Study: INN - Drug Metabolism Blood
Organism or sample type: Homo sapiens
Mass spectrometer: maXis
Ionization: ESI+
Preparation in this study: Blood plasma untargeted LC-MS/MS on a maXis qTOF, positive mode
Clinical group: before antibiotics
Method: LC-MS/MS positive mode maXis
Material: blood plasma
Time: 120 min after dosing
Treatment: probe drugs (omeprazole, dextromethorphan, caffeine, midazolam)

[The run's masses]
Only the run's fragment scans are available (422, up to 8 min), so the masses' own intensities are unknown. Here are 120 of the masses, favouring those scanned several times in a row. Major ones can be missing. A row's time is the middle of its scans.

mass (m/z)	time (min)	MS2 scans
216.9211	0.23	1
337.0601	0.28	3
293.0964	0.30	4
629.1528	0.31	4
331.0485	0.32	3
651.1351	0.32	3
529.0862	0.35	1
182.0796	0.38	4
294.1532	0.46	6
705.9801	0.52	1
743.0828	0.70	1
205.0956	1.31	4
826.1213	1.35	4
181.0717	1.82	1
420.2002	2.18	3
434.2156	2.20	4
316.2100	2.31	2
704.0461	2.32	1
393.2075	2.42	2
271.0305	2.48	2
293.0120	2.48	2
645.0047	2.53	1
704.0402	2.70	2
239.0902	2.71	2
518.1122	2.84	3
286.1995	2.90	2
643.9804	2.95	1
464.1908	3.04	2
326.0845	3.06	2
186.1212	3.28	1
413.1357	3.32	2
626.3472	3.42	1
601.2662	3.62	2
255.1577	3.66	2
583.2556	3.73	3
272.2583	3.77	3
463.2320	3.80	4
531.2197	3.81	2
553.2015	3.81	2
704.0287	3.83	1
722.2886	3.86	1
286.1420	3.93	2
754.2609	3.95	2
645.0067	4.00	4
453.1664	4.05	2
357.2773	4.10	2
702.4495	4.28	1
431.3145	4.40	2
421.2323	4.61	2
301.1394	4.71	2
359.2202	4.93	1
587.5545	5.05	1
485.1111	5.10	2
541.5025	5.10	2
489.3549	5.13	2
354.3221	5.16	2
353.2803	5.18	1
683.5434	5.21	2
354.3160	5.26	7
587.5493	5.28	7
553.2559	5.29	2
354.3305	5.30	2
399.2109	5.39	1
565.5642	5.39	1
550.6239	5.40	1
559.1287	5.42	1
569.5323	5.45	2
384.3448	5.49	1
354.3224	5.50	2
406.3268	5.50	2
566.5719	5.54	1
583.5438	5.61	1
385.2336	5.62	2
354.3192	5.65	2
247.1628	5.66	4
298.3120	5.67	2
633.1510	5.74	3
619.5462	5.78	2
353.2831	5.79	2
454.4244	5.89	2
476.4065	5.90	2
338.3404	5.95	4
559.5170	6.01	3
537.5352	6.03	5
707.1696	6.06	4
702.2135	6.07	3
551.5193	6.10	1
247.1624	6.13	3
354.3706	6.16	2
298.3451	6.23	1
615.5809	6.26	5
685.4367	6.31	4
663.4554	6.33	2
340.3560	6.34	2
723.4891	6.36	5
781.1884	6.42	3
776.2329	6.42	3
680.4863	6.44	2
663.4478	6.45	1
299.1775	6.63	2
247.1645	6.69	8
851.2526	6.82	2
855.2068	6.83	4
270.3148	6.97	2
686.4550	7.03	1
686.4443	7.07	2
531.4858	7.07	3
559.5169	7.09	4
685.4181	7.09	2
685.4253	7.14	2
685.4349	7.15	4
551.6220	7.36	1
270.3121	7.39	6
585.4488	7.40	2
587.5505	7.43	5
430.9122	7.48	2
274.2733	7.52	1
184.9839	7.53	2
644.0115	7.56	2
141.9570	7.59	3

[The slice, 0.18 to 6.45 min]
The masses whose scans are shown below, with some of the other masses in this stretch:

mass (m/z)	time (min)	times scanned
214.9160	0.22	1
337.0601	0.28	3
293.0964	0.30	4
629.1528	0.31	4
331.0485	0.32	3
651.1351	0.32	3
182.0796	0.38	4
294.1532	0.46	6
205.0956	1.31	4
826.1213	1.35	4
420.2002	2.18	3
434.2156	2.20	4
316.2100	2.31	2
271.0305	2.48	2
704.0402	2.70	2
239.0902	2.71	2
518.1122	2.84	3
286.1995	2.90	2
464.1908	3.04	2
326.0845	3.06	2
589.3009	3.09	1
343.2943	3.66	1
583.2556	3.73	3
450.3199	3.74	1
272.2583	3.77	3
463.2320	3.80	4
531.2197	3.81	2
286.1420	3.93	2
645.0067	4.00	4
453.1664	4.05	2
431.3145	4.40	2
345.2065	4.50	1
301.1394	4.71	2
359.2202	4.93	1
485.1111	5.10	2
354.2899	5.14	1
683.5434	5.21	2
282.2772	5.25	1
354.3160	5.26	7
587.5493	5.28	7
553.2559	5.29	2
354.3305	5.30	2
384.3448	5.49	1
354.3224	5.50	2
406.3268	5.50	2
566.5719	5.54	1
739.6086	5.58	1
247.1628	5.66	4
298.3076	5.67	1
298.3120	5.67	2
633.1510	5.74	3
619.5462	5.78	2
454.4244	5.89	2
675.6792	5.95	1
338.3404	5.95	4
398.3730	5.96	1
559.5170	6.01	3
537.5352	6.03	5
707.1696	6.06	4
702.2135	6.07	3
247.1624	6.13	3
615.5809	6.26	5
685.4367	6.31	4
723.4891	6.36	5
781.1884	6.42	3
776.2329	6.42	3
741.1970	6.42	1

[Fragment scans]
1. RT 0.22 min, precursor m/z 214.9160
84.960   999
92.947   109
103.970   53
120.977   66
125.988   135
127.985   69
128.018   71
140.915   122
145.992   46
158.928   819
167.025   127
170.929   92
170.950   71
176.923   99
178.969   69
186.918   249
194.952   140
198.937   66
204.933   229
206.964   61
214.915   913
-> Reads as inorganic or metal-containing ion. This scan alone may not settle the call.

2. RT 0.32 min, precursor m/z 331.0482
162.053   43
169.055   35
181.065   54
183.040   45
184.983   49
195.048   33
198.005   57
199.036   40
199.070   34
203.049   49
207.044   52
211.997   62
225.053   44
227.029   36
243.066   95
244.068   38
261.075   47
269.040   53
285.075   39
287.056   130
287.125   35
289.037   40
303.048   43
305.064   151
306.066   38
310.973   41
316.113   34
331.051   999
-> Mass differences fit C2H2O to 289.037, CO2 to 287.056.

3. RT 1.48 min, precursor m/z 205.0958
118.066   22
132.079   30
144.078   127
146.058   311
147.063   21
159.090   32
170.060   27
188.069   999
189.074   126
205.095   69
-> [M+H]+ of C11H12N2O2, probably Tryptophan, NC(Cc1c[nH]c2ccccc12)C(=O)O.
Possible structures for C11H12N2O2 [M+H]+ (probability): Tryptophan, NC(Cc1c[nH]c2ccccc12)C(=O)O: 0.84 | none of these: 0.16
Fragment ions: 146.058 = C9H8NO+ (loss of C2H5NO) | 188.069 = C11H10NO2+ (loss of NH3) | 205.095 = precursor

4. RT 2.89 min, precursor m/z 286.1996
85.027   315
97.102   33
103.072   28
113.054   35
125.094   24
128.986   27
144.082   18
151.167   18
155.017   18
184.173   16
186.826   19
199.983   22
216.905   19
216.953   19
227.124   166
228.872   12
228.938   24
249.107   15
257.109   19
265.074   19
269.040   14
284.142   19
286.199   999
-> Best ion formula, uncertain: C15H28NO4+. Class: Fatty Acyls.
Fragment ions: 85.027 = C4H5O2+ | 97.102 = C7H13+ | 144.082 = C10H10N+ | 286.199 = precursor

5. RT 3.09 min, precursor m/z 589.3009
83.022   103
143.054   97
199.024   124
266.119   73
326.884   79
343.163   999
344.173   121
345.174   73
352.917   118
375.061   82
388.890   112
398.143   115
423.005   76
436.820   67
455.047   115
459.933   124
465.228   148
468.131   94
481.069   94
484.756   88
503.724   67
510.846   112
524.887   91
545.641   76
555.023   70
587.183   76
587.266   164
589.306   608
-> Tentatively C=CC1=C(C)C(CC2=NC(=Cc3[nH]c(CC4NC(=O)C(C)=C4CC)c(C)c3CCC(=O)O)C(CCC(=O)O)=C2C)NC1=O (C33H40N4O6, [M+H]+).
Possible structures for C33H40N4O6 [M+H]+ (probability): C=CC1=C(C)C(CC2=NC(=Cc3[nH]c(CC4NC(=O)C(C)=C4CC)c(C)c3CCC(=O)O)C(CCC(=O)O)=C2C)NC1=O: 0.56 | none of these: 0.44
Fragment ions: 266.119 = C17H16NO2+ | 375.061 = C20H11N2O6+ | 398.143 = C25H20NO4+ | 465.228 = C28H33O6+ | 589.306 = precursor

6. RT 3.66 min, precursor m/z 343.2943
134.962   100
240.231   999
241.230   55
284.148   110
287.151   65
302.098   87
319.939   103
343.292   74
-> Best ion formula, uncertain: C19H39N2O3+.
Fragment ions: 240.231 = C15H30NO+ | 241.230 = C14H29N2O+ | 343.292 = precursor

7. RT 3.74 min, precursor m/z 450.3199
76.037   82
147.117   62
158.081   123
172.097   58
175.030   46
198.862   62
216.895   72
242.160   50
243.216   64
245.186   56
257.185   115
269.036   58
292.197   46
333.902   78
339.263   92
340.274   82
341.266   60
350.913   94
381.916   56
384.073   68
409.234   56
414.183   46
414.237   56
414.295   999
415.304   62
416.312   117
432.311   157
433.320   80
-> The ion is C26H44NO5+.

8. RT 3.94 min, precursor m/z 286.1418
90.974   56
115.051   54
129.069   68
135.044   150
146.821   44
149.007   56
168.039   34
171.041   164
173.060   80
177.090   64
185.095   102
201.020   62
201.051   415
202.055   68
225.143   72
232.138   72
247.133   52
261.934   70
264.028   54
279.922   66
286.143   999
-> Best ion formula, uncertain: C17H20NO3+.

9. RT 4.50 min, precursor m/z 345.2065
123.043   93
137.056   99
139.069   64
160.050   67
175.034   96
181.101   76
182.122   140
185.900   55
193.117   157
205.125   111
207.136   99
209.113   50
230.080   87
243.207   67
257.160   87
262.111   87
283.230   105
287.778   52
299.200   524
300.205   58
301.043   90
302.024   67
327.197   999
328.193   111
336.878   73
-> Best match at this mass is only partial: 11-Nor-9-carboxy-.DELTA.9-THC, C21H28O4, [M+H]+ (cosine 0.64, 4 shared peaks). Mass differences fit H2O to 327.197, CH2O2 to 299.200.

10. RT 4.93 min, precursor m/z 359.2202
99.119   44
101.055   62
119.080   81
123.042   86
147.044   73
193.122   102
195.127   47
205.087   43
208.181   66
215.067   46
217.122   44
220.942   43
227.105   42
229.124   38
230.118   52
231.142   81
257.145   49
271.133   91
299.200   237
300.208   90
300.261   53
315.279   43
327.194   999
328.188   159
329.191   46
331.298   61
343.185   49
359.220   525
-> Ion C22H31O4+, likely [M+H]+ of C22H30O4; structure open. This scan alone may not settle the call.
Possible structures for C22H30O4 [M+H]+ (probability): CCCCCc1cc(O)c2c(c1)OC(C)(C)C1=CCCC(C(=O)OC)C12: 0.08 | C=C(C(=O)OC)C1CCC(C)=CC1c1c(O)cc(CCCCC)cc1O: 0.06 | CCCCCc1cc(O)c2c(c1)OC(C)(C)C1CCC(C(=O)OC)=CC21 (in silico): 0.04 | none of these: 0.82
Fragment ions: 147.044 = C9H7O2+ | 193.122 = C12H17O2+ | 205.087 = C12H13O3+ | 217.122 = C14H17O2+ | 227.105 = C15H15O2+ | 271.133 = C17H19O3+ (loss of C5H12O) | 299.200 = C20H27O2+ (loss of C2H4O2) | 327.194 = C21H27O3+ (loss of CH4O) | 359.220 = precursor

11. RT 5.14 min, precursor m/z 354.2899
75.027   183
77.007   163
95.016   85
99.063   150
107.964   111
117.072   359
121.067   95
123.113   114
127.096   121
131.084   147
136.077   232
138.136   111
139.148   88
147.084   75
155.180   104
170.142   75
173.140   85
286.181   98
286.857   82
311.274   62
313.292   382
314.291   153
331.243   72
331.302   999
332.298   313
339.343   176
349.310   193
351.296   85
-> Low-mass fragments fit 155.180 C11H23+, 139.148 C10H19+.

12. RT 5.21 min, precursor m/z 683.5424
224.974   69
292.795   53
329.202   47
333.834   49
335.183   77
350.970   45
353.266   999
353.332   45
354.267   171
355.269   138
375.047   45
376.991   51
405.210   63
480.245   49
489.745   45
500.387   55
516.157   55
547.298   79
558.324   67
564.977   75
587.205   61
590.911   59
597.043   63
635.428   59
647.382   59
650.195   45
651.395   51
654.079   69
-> Best ion formula, uncertain: C38H76NaO8+. This scan alone may not settle the call.

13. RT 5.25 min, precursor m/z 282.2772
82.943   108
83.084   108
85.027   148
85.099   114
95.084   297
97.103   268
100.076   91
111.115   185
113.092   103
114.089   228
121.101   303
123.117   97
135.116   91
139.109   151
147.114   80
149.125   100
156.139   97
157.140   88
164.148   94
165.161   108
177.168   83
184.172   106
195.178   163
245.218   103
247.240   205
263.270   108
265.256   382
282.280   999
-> Best ion formula, uncertain: C18H36NO+.

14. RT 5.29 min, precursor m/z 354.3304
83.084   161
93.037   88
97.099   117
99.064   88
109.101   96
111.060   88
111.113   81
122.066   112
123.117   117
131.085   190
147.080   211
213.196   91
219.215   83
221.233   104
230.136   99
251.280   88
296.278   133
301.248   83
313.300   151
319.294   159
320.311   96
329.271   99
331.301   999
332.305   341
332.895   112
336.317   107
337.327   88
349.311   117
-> Mass differences fit H2O to 336.317, H2O + NH3 to 319.294. Low-mass fragments fit 83.084 C6H11+.

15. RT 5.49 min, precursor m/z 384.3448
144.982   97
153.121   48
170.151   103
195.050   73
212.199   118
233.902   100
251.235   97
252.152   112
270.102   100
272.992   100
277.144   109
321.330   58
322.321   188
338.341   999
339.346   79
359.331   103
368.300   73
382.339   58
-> Best ion formula, uncertain: C23H46NO3+. This scan alone may not settle the call.
Fragment ions: 212.199 = C13H26NO+ | 251.235 = C17H31O+ | 338.341 = C22H44NO+ (loss of CH2O2)

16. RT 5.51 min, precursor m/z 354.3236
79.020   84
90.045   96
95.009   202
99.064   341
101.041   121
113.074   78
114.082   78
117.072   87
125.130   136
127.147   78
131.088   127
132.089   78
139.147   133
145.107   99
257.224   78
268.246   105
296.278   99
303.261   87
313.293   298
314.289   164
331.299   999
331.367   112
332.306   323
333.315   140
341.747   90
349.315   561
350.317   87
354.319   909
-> Low-mass fragments fit 139.147 C10H19+, 127.147 C9H19+.

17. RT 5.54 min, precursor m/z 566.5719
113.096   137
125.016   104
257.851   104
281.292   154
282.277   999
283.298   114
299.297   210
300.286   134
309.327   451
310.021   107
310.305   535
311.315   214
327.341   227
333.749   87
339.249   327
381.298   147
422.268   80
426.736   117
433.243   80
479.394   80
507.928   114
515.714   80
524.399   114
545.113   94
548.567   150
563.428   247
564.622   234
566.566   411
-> Best ion formula, uncertain: C36H73N2O2+. What was isolated is the M+1 isotope of that ion.

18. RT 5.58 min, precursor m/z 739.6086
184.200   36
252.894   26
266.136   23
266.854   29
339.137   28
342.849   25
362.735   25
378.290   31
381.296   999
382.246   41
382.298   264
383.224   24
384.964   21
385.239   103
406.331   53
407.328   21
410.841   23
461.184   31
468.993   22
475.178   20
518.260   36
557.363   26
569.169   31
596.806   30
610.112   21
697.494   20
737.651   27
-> The ion is C42H84NaO8+. This scan alone may not settle the call.

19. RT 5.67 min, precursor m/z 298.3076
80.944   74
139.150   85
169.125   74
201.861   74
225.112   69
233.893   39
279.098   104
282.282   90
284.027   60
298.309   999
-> Best ion formula, uncertain: C19H40NO+. This scan alone may not settle the call.

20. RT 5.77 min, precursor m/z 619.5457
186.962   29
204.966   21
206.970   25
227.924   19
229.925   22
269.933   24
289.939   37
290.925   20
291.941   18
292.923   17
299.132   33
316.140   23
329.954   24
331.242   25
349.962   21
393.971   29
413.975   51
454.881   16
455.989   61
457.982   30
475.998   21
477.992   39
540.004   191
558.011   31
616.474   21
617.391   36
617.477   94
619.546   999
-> Reads as inorganic or metal-containing ion. This scan alone may not settle the call.

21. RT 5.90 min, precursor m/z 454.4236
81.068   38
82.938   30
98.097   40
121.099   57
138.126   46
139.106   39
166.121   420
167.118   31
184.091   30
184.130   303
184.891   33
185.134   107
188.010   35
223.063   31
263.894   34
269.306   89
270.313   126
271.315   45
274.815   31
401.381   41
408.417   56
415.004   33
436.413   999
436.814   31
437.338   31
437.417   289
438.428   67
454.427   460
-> Tentatively 10-(octadecylamino)-10-oxodecanoic acid, CCCCCCCCCCCCCCCCCCNC(=O)CCCCCCCCC(=O)O or a related isomer (C28H55NO3, [M+H]+).
Fragment ions: 98.097 = C6H12N+ | 121.099 = C9H13+ | 138.126 = C9H16N+ | 166.121 = C10H16NO+ | 270.313 = C18H40N+ | 401.381 = C28H49O+ (loss of 2 H2O + NH3) | 408.417 = C27H54NO+ (loss of CH2O2) | 436.413 = C28H54NO2+ (loss of H2O) | 454.427 = precursor

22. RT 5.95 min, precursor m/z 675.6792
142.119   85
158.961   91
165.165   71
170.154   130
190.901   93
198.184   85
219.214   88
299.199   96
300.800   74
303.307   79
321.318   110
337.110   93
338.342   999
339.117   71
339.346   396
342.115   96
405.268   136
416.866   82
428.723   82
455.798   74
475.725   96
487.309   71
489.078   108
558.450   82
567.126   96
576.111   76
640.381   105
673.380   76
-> The ion is C44H87N2O2+. This scan alone may not settle the call.
Fragment ions: 165.165 = C12H21+ | 170.154 = C10H20NO+ | 198.184 = C12H24NO+ | 303.307 = C22H39+ | 321.318 = C22H41O+ | 338.342 = C22H44NO+

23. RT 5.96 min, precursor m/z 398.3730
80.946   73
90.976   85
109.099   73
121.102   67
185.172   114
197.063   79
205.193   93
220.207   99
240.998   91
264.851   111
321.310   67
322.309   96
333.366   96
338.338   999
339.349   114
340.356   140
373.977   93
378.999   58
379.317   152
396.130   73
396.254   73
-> Formula candidates: C23H48N3O2+, score 0.11. Low-mass fragments fit 121.102 C9H13+.

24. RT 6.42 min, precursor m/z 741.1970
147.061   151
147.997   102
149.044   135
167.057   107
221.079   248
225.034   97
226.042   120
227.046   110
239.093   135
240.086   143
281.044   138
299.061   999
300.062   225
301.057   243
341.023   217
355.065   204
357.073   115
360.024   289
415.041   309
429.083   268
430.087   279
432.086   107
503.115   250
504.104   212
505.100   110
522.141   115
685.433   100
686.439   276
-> Reads as siloxane background ion. This scan alone may not settle the call.

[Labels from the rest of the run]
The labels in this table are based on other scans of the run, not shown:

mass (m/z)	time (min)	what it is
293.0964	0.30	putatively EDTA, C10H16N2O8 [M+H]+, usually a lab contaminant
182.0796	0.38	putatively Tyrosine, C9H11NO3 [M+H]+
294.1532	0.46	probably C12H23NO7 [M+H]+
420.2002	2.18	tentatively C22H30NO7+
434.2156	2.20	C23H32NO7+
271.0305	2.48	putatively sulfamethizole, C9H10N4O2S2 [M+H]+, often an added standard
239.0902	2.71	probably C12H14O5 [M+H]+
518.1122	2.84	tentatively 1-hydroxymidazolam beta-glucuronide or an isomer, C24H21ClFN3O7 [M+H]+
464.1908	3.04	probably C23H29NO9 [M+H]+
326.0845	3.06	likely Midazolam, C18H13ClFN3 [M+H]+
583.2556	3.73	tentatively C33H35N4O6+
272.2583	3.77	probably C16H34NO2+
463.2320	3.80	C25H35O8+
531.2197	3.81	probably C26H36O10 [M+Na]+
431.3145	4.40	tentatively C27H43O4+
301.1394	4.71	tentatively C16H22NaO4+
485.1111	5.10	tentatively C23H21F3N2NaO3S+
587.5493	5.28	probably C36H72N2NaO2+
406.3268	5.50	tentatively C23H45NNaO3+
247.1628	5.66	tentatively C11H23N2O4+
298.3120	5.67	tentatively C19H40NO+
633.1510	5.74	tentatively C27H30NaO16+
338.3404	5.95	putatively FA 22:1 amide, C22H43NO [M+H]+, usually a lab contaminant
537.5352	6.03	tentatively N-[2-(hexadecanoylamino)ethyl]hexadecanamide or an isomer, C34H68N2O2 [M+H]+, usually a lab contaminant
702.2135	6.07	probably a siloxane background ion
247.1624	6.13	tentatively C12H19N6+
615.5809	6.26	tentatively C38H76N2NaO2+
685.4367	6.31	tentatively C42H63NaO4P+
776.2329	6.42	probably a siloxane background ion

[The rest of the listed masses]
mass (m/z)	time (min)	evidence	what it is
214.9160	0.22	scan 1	probably an inorganic or metal-containing ion
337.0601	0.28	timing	probably [M+2Na-H]+ of the molecule that gives 293.0964 (putatively EDTA), usually a lab contaminant
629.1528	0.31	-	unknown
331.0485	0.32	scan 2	unknown
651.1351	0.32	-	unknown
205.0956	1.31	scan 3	likely Tryptophan, C11H12N2O2 [M+H]+
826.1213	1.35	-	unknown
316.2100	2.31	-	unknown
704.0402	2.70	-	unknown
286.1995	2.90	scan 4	tentatively C15H28NO4+
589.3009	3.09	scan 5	tentatively C=CC1=C(C)C(CC2=NC(=Cc3[nH]c(CC4NC(=O)C(C)=C4CC)c(C)c3CCC(=O)O)C(CCC(=O)O)=C2C)NC1=O, C33H40N4O6 [M+H]+
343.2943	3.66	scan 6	tentatively C19H39N2O3+
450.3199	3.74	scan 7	probably C26H44NO5+
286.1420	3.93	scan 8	tentatively C17H20NO3+
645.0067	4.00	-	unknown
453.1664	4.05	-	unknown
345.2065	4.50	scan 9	unknown
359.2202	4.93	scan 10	probably C22H30O4 [M+H]+
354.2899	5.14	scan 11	unknown
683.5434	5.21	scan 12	tentatively C38H76NaO8+
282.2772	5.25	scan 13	tentatively C18H36NO+
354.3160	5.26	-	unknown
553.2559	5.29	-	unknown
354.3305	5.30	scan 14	unknown
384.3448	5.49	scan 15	tentatively C23H46NO3+
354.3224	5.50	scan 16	unknown
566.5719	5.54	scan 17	perhaps an isotope peak of C36H73N2O2+
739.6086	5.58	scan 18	probably C42H84NaO8+
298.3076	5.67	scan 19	tentatively C19H40NO+
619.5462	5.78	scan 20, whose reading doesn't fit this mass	unknown
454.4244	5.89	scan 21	tentatively 10-(octadecylamino)-10-oxodecanoic acid or an isomer, C28H55NO3 [M+H]+, usually a lab contaminant
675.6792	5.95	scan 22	probably C44H87N2O2+
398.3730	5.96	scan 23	unknown
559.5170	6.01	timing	probably [M+Na]+ of the molecule that gives 537.5352 (tentatively N-[2-(hexadecanoylamino)ethyl]hexadecanamide or an isomer), usually a lab contaminant
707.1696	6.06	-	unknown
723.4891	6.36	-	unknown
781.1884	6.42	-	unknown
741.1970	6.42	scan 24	probably a siloxane background ion

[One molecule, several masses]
- At 0.30 min, 2 masses probably come from one molecule, putatively EDTA (C10H16N2O8), usually a lab contaminant: 293.0964 [M+H]+ and 337.0601 [M+2Na-H]+.
- At 6.03 min, 2 masses probably come from one molecule, tentatively N-[2-(hexadecanoylamino)ethyl]hexadecanamide or an isomer (C34H68N2O2), usually a lab contaminant: 537.5352 [M+H]+ and 559.5170 [M+Na]+.